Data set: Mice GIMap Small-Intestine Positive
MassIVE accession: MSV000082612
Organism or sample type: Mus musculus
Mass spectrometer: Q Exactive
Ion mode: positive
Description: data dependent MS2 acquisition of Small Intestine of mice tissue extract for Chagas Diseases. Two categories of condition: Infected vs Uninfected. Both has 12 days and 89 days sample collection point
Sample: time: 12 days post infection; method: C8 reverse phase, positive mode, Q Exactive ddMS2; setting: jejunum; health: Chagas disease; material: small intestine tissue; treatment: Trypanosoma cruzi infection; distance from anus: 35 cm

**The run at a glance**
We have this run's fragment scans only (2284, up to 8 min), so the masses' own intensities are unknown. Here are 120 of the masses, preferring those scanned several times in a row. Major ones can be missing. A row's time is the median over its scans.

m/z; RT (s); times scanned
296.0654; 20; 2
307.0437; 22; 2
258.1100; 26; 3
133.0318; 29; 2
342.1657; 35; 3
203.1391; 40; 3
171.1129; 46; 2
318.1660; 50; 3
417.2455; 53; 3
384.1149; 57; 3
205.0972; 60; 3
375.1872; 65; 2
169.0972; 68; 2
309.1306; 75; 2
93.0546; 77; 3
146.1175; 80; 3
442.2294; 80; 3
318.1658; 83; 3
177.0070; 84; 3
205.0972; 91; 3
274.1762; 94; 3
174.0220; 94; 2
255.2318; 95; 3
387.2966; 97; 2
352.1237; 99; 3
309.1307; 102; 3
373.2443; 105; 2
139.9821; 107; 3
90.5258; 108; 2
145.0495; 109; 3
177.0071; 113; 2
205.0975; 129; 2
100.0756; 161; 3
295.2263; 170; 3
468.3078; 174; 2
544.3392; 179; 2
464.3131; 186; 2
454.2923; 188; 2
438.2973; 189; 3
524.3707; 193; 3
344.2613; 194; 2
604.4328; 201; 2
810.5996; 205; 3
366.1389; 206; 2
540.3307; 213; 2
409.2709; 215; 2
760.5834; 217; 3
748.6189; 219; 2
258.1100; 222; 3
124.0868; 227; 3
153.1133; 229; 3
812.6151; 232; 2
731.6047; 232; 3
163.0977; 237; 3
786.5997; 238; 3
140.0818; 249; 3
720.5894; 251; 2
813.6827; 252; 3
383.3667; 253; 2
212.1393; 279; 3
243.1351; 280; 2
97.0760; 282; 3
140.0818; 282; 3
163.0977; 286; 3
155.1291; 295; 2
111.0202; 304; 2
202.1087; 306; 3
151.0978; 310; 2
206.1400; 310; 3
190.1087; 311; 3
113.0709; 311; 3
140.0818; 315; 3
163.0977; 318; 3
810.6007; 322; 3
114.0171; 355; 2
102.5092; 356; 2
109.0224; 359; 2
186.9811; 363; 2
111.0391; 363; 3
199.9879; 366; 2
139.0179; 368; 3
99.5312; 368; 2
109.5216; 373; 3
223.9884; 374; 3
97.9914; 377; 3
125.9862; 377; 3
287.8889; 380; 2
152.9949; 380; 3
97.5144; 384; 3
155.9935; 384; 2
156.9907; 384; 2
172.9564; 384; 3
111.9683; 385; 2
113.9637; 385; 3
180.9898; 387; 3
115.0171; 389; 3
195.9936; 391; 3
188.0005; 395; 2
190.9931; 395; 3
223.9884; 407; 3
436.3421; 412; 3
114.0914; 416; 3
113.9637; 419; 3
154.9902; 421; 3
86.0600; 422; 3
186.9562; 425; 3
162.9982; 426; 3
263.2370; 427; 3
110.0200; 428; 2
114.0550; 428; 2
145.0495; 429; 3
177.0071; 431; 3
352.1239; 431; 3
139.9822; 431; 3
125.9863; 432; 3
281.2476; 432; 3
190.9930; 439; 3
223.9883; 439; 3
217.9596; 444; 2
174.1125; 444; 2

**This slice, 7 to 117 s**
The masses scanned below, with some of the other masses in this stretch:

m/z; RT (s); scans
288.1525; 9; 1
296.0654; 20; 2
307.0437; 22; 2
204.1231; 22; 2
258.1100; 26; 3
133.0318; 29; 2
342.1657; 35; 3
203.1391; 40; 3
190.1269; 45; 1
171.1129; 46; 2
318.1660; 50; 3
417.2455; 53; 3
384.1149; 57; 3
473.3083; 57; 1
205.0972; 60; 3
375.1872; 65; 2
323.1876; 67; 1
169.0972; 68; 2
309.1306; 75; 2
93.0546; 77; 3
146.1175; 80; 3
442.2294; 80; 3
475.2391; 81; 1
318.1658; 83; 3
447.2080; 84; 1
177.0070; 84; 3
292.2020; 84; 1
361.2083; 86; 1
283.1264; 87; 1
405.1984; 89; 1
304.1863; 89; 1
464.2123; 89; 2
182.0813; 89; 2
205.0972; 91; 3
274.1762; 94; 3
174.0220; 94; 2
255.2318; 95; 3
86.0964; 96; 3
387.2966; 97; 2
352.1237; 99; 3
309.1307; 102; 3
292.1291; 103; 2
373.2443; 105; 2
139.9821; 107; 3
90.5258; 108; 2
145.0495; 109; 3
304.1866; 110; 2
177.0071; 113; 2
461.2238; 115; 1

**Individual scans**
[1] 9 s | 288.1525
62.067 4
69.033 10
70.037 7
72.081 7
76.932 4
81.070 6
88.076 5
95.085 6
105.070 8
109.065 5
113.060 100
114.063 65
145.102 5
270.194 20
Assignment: [M+H]+ of C14H22O6; best candidate, uncertain: C=C(C)C(=O)OCCOCCOCCOC(=O)C(=C)C. What was isolated is the M+1 isotope of that ion. Confidence 0.51.

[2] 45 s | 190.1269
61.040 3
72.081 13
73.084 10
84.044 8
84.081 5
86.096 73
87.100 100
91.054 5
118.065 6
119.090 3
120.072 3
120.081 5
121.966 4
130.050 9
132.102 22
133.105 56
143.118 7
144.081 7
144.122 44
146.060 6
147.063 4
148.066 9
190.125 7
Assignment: The ion is C8H17N2O3+. What was isolated is the M+1 isotope of that ion.

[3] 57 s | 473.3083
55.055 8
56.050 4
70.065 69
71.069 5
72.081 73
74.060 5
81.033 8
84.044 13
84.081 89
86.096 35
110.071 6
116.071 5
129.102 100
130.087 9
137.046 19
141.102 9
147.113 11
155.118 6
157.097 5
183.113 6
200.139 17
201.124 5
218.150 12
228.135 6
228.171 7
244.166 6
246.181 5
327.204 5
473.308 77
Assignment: C21H41N6O6+; most likely C21H40N6O6 as [M+H]+. No structure assigned. Confidence 0.83.
Annotated peaks:
  m/z 473.308 C21H41N6O6+ (precursor)
  m/z 246.181 C11H24N3O3+
  m/z 244.166 C11H22N3O3+
  m/z 228.171 C11H22N3O2+
  m/z 228.135 C10H18N3O3+
  m/z 218.150 C9H20N3O3+
  m/z 201.124 C9H17N2O3+
  m/z 200.139 C9H18N3O2+
  m/z 183.113 C9H15N2O2+
  m/z 157.097 C7H13N2O2+
  m/z 155.118 C8H15N2O+
  m/z 147.113 C6H15N2O2+
  m/z 141.102 C7H13N2O+
  m/z 137.046 C5H5N4O+
  m/z 130.087 C6H12NO2+
  m/z 129.102 C6H13N2O+
  m/z 116.071 C5H10NO2+
  m/z 110.071 C5H8N3+
  m/z 86.096 C5H12N+
  m/z 84.081 C5H10N+
  m/z 84.044 C4H6NO+
  m/z 81.033 C5H5O+
  m/z 74.060 C3H8NO+
  m/z 72.081 C4H10N+
  m/z 70.065 C4H8N+
  m/z 56.050 C3H6N+
  m/z 55.055 C4H7+

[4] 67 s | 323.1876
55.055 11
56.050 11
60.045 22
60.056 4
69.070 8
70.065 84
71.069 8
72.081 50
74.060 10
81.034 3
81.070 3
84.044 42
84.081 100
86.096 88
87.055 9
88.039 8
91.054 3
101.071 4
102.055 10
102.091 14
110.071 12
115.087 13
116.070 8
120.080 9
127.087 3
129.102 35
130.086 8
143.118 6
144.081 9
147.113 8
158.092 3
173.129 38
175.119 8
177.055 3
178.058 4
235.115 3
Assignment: Fragments with one fitting formula: 144.081 C10H10N+, 143.118 C7H15N2O+, 129.102 C6H13N2O+, 120.080 C8H10N+, 116.070 C5H10NO2+, 115.087 C5H11N2O+, 102.091 C5H12NO+, 102.055 C4H8NO2+, 88.039 C3H6NO2+, 87.055 C3H7N2O+, 86.096 C5H12N+, 84.081 C5H10N+, 84.044 C4H6NO+, 74.060 C3H8NO+, 72.081 C4H10N+, 70.065 C4H8N+, 69.070 C5H9+, 60.045 C2H6NO+, 56.050 C3H6N+, 55.055 C4H7+.

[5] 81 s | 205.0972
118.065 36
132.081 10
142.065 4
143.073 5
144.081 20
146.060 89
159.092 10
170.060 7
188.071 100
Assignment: Tryptophan, C11H12N2O2, [M+H]+, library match (level 2). SMILES NC(Cc1c[nH]c2ccccc12)C(=O)O. Compound class: Indoles and derivatives.
Annotated peaks:
  m/z 188.071 C11H10NO2+
  m/z 170.060 C11H8NO+
  m/z 159.092 C10H11N2+ tryptophan immonium
  m/z 146.060 C9H8NO+
  m/z 144.081 C10H10N+
  m/z 142.065 C10H8N+
  m/z 132.081 C9H10N+ from *Cc1c[nH]c2ccccc12
  m/z 118.065 C8H8N+ from *c1c[nH]c2ccccc12

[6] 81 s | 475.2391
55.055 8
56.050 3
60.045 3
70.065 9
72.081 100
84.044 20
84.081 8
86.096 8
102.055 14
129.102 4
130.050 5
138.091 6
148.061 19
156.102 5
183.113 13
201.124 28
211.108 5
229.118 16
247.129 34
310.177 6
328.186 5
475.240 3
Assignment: C20H35N4O9+; most likely C20H34N4O9 as [M+H]+. No structure assigned. Confidence 1.00. Class: Polypeptides.
Chance of each structure for C20H34N4O9 [M+H]+:
  0.20 CC(C)C(NC(=O)C(N)CCC(=O)O)C(=O)NC(C(=O)NC(CCC(=O)O)C(=O)O)C(C)C (in silico)
  0.80 none of these
Annotated peaks:
  m/z 475.240 C20H35N4O9+ (precursor)
  m/z 328.186 C15H26N3O5+
  m/z 310.177 C15H24N3O4+
  m/z 247.129 C10H19N2O5+
  m/z 229.118 C10H17N2O4+
  m/z 211.108 C10H15N2O3+
  m/z 201.124 C9H17N2O3+
  m/z 183.113 C9H15N2O2+
  m/z 156.102 C8H14NO2+
  m/z 148.061 C5H10NO4+
  m/z 138.091 C8H12NO+
  m/z 130.050 C5H8NO3+
  m/z 102.055 C4H8NO2+
  m/z 86.096 C5H12N+
  m/z 84.081 C5H10N+
  m/z 84.044 C4H6NO+
  m/z 72.081 C4H10N+
  m/z 70.065 C4H8N+
  m/z 55.055 C4H7+

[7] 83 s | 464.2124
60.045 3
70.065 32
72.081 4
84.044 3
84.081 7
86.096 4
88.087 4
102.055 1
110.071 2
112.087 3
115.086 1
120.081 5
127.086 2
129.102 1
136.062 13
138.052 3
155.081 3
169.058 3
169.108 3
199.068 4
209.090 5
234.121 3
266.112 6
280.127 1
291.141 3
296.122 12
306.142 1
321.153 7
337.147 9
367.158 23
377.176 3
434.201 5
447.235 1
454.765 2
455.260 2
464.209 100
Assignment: C19H31N5NaO7+; most likely C19H31N5O7 as [M+Na]+. No structure assigned. Confidence 0.93. Class: Polypeptides.
Chance of each structure for C19H31N5O7 [M+Na]+:
  0.21 CC(NC(=O)C1CCCN1C(=O)C(C)NC(=O)C(N)CO)C(=O)N1CCCC1C(=O)O (in silico)
  0.79 none of these
Annotated peaks:
  m/z 464.209 C19H31N5NaO7+ (precursor)
  m/z 434.201 C18H29N5NaO6+
  m/z 367.158 C14H24N4NaO6+
  m/z 337.147 C13H22N4NaO5+
  m/z 321.153 C13H22N4NaO4+
  m/z 306.142 C13H21N3NaO4+
  m/z 296.122 C11H19N3NaO5+
  m/z 291.141 C11H24NaO7+
  m/z 266.112 C10H17N3NaO4+
  m/z 234.121 C10H17N3NaO2+
  m/z 209.090 C8H14N2NaO3+
  m/z 199.068 C6H12N2NaO4+
  m/z 169.108 C7H13N4O+
  m/z 169.058 C5H10N2NaO3+
  m/z 155.081 C7H11N2O2+
  m/z 138.052 C5H9NNaO2+
  m/z 136.062 C5H6N5+
  m/z 127.086 C6H11N2O+
  m/z 120.081 C8H10N+
  m/z 112.087 C5H10N3+
  m/z 110.071 C5H8N3+
  m/z 102.055 C4H8NO2+
  m/z 88.087 C3H10N3+
  m/z 86.096 C5H12N+
  m/z 84.081 C5H10N+
  m/z 84.044 C4H6NO+
  m/z 72.081 C4H10N+
  m/z 70.065 C4H8N+
  m/z 60.045 C2H6NO+

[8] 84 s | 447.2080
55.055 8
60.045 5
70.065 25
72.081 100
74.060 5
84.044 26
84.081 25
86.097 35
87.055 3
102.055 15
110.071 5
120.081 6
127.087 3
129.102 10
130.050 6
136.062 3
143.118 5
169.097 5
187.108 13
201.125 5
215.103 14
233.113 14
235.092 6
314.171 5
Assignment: Ion formula probably C18H31N4O9+. Confidence 0.58.
Annotated peaks:
  m/z 314.171 C14H24N3O5+
  m/z 235.092 C8H15N2O6+
  m/z 233.113 C9H17N2O5+
  m/z 215.103 C9H15N2O4+
  m/z 187.108 C8H15N2O3+
  m/z 169.097 C8H13N2O2+
  m/z 143.118 C7H15N2O+
  m/z 130.050 C5H8NO3+
  m/z 129.102 C6H13N2O+
  m/z 120.081 C8H10N+
  m/z 110.071 C5H8N3+
  m/z 102.055 C4H8NO2+
  m/z 86.097 C5H12N+
  m/z 84.081 C5H10N+
  m/z 84.044 C4H6NO+
  m/z 74.060 C3H8NO+
  m/z 72.081 C4H10N+
  m/z 70.065 C4H8N+
  m/z 60.045 C2H6NO+
  m/z 55.055 C4H7+

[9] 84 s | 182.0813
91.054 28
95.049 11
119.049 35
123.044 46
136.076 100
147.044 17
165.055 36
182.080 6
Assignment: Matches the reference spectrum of Tyrosine. Formula C9H11NO3, ion [M+H]+, structure NC(Cc1ccc(O)cc1)C(=O)O. Stereochemistry is not determined. Belongs to Carboxylic acids and derivatives.
Annotated peaks:
  m/z 182.080 C9H12NO3+ (precursor)
  m/z 165.055 C9H9O3+
  m/z 147.044 C9H7O2+
  m/z 136.076 C8H10NO+
  m/z 123.044 C7H7O2+
  m/z 119.049 C8H7O+
  m/z 95.049 C6H7O+
  m/z 91.054 C7H7+

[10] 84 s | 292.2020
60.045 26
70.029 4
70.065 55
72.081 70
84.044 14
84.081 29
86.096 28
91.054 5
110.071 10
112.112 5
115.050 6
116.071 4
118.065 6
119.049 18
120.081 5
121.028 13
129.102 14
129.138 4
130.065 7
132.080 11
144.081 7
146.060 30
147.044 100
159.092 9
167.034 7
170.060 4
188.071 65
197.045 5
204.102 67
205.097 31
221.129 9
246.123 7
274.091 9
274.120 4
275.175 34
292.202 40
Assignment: The ion is C16H26N3O2+. Confidence 0.96.
Annotated peaks:
  m/z 292.202 C16H26N3O2+ (precursor)
  m/z 275.175 C16H23N2O2+
  m/z 221.129 C12H17N2O2+
  m/z 205.097 C11H13N2O2+
  m/z 204.102 C12H14NO2+
  m/z 159.092 C10H11N2+
  m/z 147.044 C9H7O2+
  m/z 146.060 C9H8NO+
  m/z 144.081 C10H10N+
  m/z 132.080 C9H10N+
  m/z 130.065 C9H8N+
  m/z 129.102 C6H13N2O+
  m/z 121.028 C7H5O2+
  m/z 120.081 C8H10N+
  m/z 119.049 C8H7O+
  m/z 118.065 C8H8N+
  m/z 116.071 C5H10NO2+
  m/z 115.050 C4H7N2O2+
  m/z 112.112 C7H14N+
  m/z 110.071 C5H8N3+
  m/z 91.054 C7H7+
  m/z 86.096 C5H12N+
  m/z 84.081 C5H10N+
  m/z 84.044 C4H6NO+
  m/z 72.081 C4H10N+
  m/z 70.065 C4H8N+
  m/z 60.045 C2H6NO+

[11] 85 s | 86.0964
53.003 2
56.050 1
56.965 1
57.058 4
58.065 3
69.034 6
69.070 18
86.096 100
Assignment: The ion is C5H12N+. May be an in-source fragment. Confidence 1.00.
Annotated peaks:
  m/z 86.096 C5H12N+ (precursor)
  m/z 69.070 C5H9+
  m/z 58.065 C3H8N+
  m/z 56.050 C3H6N+

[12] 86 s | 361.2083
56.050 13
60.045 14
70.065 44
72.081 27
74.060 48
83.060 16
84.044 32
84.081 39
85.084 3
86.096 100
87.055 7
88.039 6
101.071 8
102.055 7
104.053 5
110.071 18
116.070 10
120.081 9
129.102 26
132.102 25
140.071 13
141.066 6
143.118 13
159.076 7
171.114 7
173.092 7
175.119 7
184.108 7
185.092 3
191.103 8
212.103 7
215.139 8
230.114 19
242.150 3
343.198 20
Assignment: C15H29N4O6+; most likely C15H28N4O6 as [M+H]+. No structure assigned. Confidence 0.97.
Annotated peaks:
  m/z 343.198 C15H27N4O5+
  m/z 230.114 C9H16N3O4+
  m/z 215.139 C10H19N2O3+
  m/z 212.103 C9H14N3O3+
  m/z 191.103 C7H15N2O4+
  m/z 184.108 C8H14N3O2+
  m/z 175.119 C6H15N4O2+
  m/z 173.092 C7H13N2O3+
  m/z 171.114 C8H15N2O2+
  m/z 159.076 C6H11N2O3+
  m/z 143.118 C7H15N2O+
  m/z 141.066 C6H9N2O2+
  m/z 140.071 C7H10NO2+
  m/z 132.102 C6H14NO2+
  m/z 129.102 C6H13N2O+
  m/z 120.081 C8H10N+
  m/z 116.070 C5H10NO2+
  m/z 110.071 C5H8N3+
  m/z 102.055 C4H8NO2+
  m/z 101.071 C4H9N2O+
  m/z 88.039 C3H6NO2+
  m/z 87.055 C3H7N2O+
  m/z 86.096 C5H12N+
  m/z 84.081 C5H10N+
  m/z 84.044 C4H6NO+
  m/z 83.060 C4H7N2+
  m/z 74.060 C3H8NO+
  m/z 72.081 C4H10N+
  m/z 70.065 C4H8N+
  m/z 60.045 C2H6NO+
  m/z 56.050 C3H6N+

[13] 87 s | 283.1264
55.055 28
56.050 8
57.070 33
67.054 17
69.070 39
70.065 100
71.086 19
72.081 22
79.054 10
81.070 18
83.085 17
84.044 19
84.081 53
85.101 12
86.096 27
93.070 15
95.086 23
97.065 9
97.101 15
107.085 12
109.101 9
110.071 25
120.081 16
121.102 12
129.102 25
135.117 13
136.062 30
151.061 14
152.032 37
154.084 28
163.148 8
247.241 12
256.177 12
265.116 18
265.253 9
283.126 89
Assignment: The ion is C11H20N2NaO5+. This ion alone may not settle the call. Confidence 0.92.
Annotated peaks:
  m/z 283.126 C11H20N2NaO5+ (precursor)
  m/z 265.116 C11H18N2NaO4+
  m/z 154.084 C6H13NNaO2+
  m/z 152.032 C5H7NNaO3+
  m/z 135.117 C10H15+
  m/z 129.102 C6H13N2O+
  m/z 121.102 C9H13+
  m/z 120.081 C8H10N+
  m/z 109.101 C8H13+
  m/z 107.085 C8H11+
  m/z 97.101 C7H13+
  m/z 97.065 C6H9O+
  m/z 95.086 C7H11+
  m/z 93.070 C7H9+
  m/z 86.096 C5H12N+
  m/z 85.101 C6H13+
  m/z 84.081 C5H10N+
  m/z 84.044 C4H6NO+
  m/z 83.085 C6H11+
  m/z 81.070 C6H9+
  m/z 79.054 C6H7+
  m/z 72.081 C4H10N+
  m/z 71.086 C5H11+
  m/z 70.065 C4H8N+
  m/z 69.070 C5H9+
  m/z 67.054 C5H7+
  m/z 57.070 C4H9+
  m/z 56.050 C3H6N+
  m/z 55.055 C4H7+

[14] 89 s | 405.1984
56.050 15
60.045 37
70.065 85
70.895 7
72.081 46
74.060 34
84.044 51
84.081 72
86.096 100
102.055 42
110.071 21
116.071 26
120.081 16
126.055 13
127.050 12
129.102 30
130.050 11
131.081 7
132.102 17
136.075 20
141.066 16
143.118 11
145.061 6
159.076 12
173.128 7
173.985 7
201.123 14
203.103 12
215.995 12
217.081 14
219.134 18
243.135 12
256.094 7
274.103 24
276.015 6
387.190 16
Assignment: C16H29N4O8+; most likely C16H28N4O8 as [M+H]+. No structure assigned. Confidence 0.96. Class: Polypeptides.
Annotated peaks:
  m/z 274.103 C10H16N3O6+
  m/z 256.094 C10H14N3O5+
  m/z 243.135 C11H19N2O4+
  m/z 219.134 C9H19N2O4+
  m/z 217.081 C8H13N2O5+
  m/z 203.103 C8H15N2O4+
  m/z 201.123 C9H17N2O3+
  m/z 173.128 C8H17N2O2+
  m/z 159.076 C6H11N2O3+
  m/z 145.061 C5H9N2O3+
  m/z 143.118 C7H15N2O+
  m/z 141.066 C6H9N2O2+
  m/z 136.075 C8H10NO+
  m/z 132.102 C6H14NO2+
  m/z 131.081 C5H11N2O2+
  m/z 130.050 C5H8NO3+
  m/z 129.102 C6H13N2O+
  m/z 127.050 C5H7N2O2+
  m/z 126.055 C6H8NO2+
  m/z 120.081 C8H10N+
  m/z 116.071 C5H10NO2+
  m/z 110.071 C5H8N3+
  m/z 102.055 C4H8NO2+
  m/z 86.096 C5H12N+
  m/z 84.081 C5H10N+
  m/z 84.044 C4H6NO+
  m/z 74.060 C3H8NO+
  m/z 72.081 C4H10N+
  m/z 70.065 C4H8N+
  m/z 60.045 C2H6NO+
  m/z 56.050 C3H6N+

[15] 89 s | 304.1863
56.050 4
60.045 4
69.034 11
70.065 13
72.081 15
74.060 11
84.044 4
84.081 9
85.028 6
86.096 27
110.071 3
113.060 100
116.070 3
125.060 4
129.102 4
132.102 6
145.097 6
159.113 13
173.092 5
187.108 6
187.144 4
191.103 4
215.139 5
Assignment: C13H26N3O5+; most likely C13H25N3O5 as [M+H]+. No structure assigned. Confidence 0.98.
Chance of each structure for C13H25N3O5 [M+H]+:
  0.23 Thr-Ala-Ile, CCC(C)C(NC(=O)C(C)NC(=O)C(N)C(C)O)C(=O)O
  0.03 Ala-Thr-Ile, CCC(C)C(NC(=O)C(NC(=O)C(C)N)C(C)O)C(=O)O
  0.74 none of these
Annotated peaks:
  m/z 215.139 C10H19N2O3+
  m/z 187.144 C9H19N2O2+
  m/z 187.108 C8H15N2O3+
  m/z 173.092 C7H13N2O3+
  m/z 159.113 C7H15N2O2+
  m/z 145.097 C6H13N2O2+
  m/z 132.102 C6H14NO2+
  m/z 113.060 C6H9O2+
  m/z 86.096 C5H12N+
  m/z 85.028 C4H5O2+
  m/z 84.081 C5H10N+
  m/z 84.044 C4H6NO+
  m/z 74.060 C3H8NO+
  m/z 72.081 C4H10N+
  m/z 70.065 C4H8N+
  m/z 69.034 C4H5O+
  m/z 60.045 C2H6NO+

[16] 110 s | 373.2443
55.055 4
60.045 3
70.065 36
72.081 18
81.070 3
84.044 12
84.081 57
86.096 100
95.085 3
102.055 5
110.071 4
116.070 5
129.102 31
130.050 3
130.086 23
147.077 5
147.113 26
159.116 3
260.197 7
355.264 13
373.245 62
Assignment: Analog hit: leucylvalyllysine | CC(C)CC(N)C(=O)NC(C(=O)NC(CCCCN)C(=O)O)C(C)C | [M+H]+ | delta +13.9793 | +O -H2. That gives C17H32N4O5 ([M+H]+). The scaffold is a hypothesis.
Annotated peaks:
  m/z 373.245 C17H33N4O5+ (precursor)
  m/z 260.197 C12H26N3O3+
  m/z 147.113 C6H15N2O2+
  m/z 147.077 C5H11N2O3+
  m/z 130.086 C6H12NO2+
  m/z 130.050 C5H8NO3+
  m/z 129.102 C6H13N2O+
  m/z 116.070 C5H10NO2+
  m/z 110.071 C5H8N3+
  m/z 102.055 C4H8NO2+
  m/z 86.096 C5H12N+
  m/z 84.081 C5H10N+
  m/z 84.044 C4H6NO+
  m/z 72.081 C4H10N+
  m/z 70.065 C4H8N+

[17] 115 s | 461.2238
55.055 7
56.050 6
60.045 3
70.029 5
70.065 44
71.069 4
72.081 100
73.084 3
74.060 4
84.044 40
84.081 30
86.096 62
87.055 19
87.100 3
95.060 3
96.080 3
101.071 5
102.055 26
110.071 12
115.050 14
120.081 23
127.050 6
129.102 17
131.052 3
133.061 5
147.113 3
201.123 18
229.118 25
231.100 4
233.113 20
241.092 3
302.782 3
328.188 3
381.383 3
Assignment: C19H33N4O9+; most likely C19H32N4O9 as [M+H]+. No structure assigned. Confidence 0.99.
Annotated peaks:
  m/z 233.113 C9H17N2O5+
  m/z 229.118 C10H17N2O4+
  m/z 201.123 C9H17N2O3+
  m/z 133.061 C4H9N2O3+
  m/z 129.102 C6H13N2O+
  m/z 127.050 C5H7N2O2+
  m/z 120.081 C8H10N+
  m/z 115.050 C4H7N2O2+
  m/z 110.071 C5H8N3+
  m/z 102.055 C4H8NO2+
  m/z 101.071 C4H9N2O+
  m/z 87.055 C3H7N2O+
  m/z 86.096 C5H12N+
  m/z 84.081 C5H10N+
  m/z 84.044 C4H6NO+
  m/z 74.060 C3H8NO+
  m/z 72.081 C4H10N+
  m/z 70.065 C4H8N+
  m/z 70.029 C3H4NO+
  m/z 56.050 C3H6N+
  m/z 55.055 C4H7+

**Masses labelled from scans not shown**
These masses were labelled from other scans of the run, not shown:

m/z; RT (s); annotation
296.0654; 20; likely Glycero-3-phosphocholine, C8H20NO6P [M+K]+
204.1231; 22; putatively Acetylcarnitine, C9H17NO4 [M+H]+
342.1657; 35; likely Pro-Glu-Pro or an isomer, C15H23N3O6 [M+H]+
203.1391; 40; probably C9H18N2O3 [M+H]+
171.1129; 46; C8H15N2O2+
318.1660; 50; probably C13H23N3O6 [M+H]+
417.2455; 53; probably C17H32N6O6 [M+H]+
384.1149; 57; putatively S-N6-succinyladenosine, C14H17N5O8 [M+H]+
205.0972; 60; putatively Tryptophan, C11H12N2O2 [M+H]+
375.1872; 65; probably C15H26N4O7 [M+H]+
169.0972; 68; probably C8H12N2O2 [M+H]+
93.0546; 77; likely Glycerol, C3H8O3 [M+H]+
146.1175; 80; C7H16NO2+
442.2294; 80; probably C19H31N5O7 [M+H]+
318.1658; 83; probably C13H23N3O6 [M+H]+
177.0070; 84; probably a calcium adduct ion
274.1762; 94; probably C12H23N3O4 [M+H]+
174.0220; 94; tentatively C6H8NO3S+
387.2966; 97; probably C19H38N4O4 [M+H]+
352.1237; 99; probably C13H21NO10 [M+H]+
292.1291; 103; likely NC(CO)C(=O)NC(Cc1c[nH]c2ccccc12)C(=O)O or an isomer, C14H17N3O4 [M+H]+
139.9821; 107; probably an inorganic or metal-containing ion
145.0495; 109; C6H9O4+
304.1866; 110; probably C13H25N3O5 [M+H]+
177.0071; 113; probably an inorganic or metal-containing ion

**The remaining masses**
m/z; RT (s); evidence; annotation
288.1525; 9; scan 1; perhaps an isotope peak of C14H23O6+
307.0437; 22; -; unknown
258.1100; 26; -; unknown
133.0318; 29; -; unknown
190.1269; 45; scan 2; perhaps an isotope peak of C8H17N2O3+
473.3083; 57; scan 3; probably C21H40N6O6 [M+H]+
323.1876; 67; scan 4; unknown
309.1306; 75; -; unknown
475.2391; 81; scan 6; probably C20H34N4O9 [M+H]+
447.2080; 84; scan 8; tentatively C18H31N4O9+
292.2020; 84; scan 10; C16H26N3O2+
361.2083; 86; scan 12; probably C15H28N4O6 [M+H]+
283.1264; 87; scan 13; probably C11H20N2NaO5+
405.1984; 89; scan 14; probably C16H28N4O8 [M+H]+
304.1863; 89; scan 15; probably C13H25N3O5 [M+H]+
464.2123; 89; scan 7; probably C19H31N5O7 [M+Na]+
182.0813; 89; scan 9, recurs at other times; putatively Tyrosine, C9H11NO3 [M+H]+ (perhaps background, or a peak's tail)
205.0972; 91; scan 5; putatively Tryptophan, C11H12N2O2 [M+H]+
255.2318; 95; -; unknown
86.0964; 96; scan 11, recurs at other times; C5H12N+ (perhaps background, or a peak's tail)
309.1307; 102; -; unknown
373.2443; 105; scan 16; probably C17H32N4O5 [M+H]+
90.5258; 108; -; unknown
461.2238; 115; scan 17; probably C19H32N4O9 [M+H]+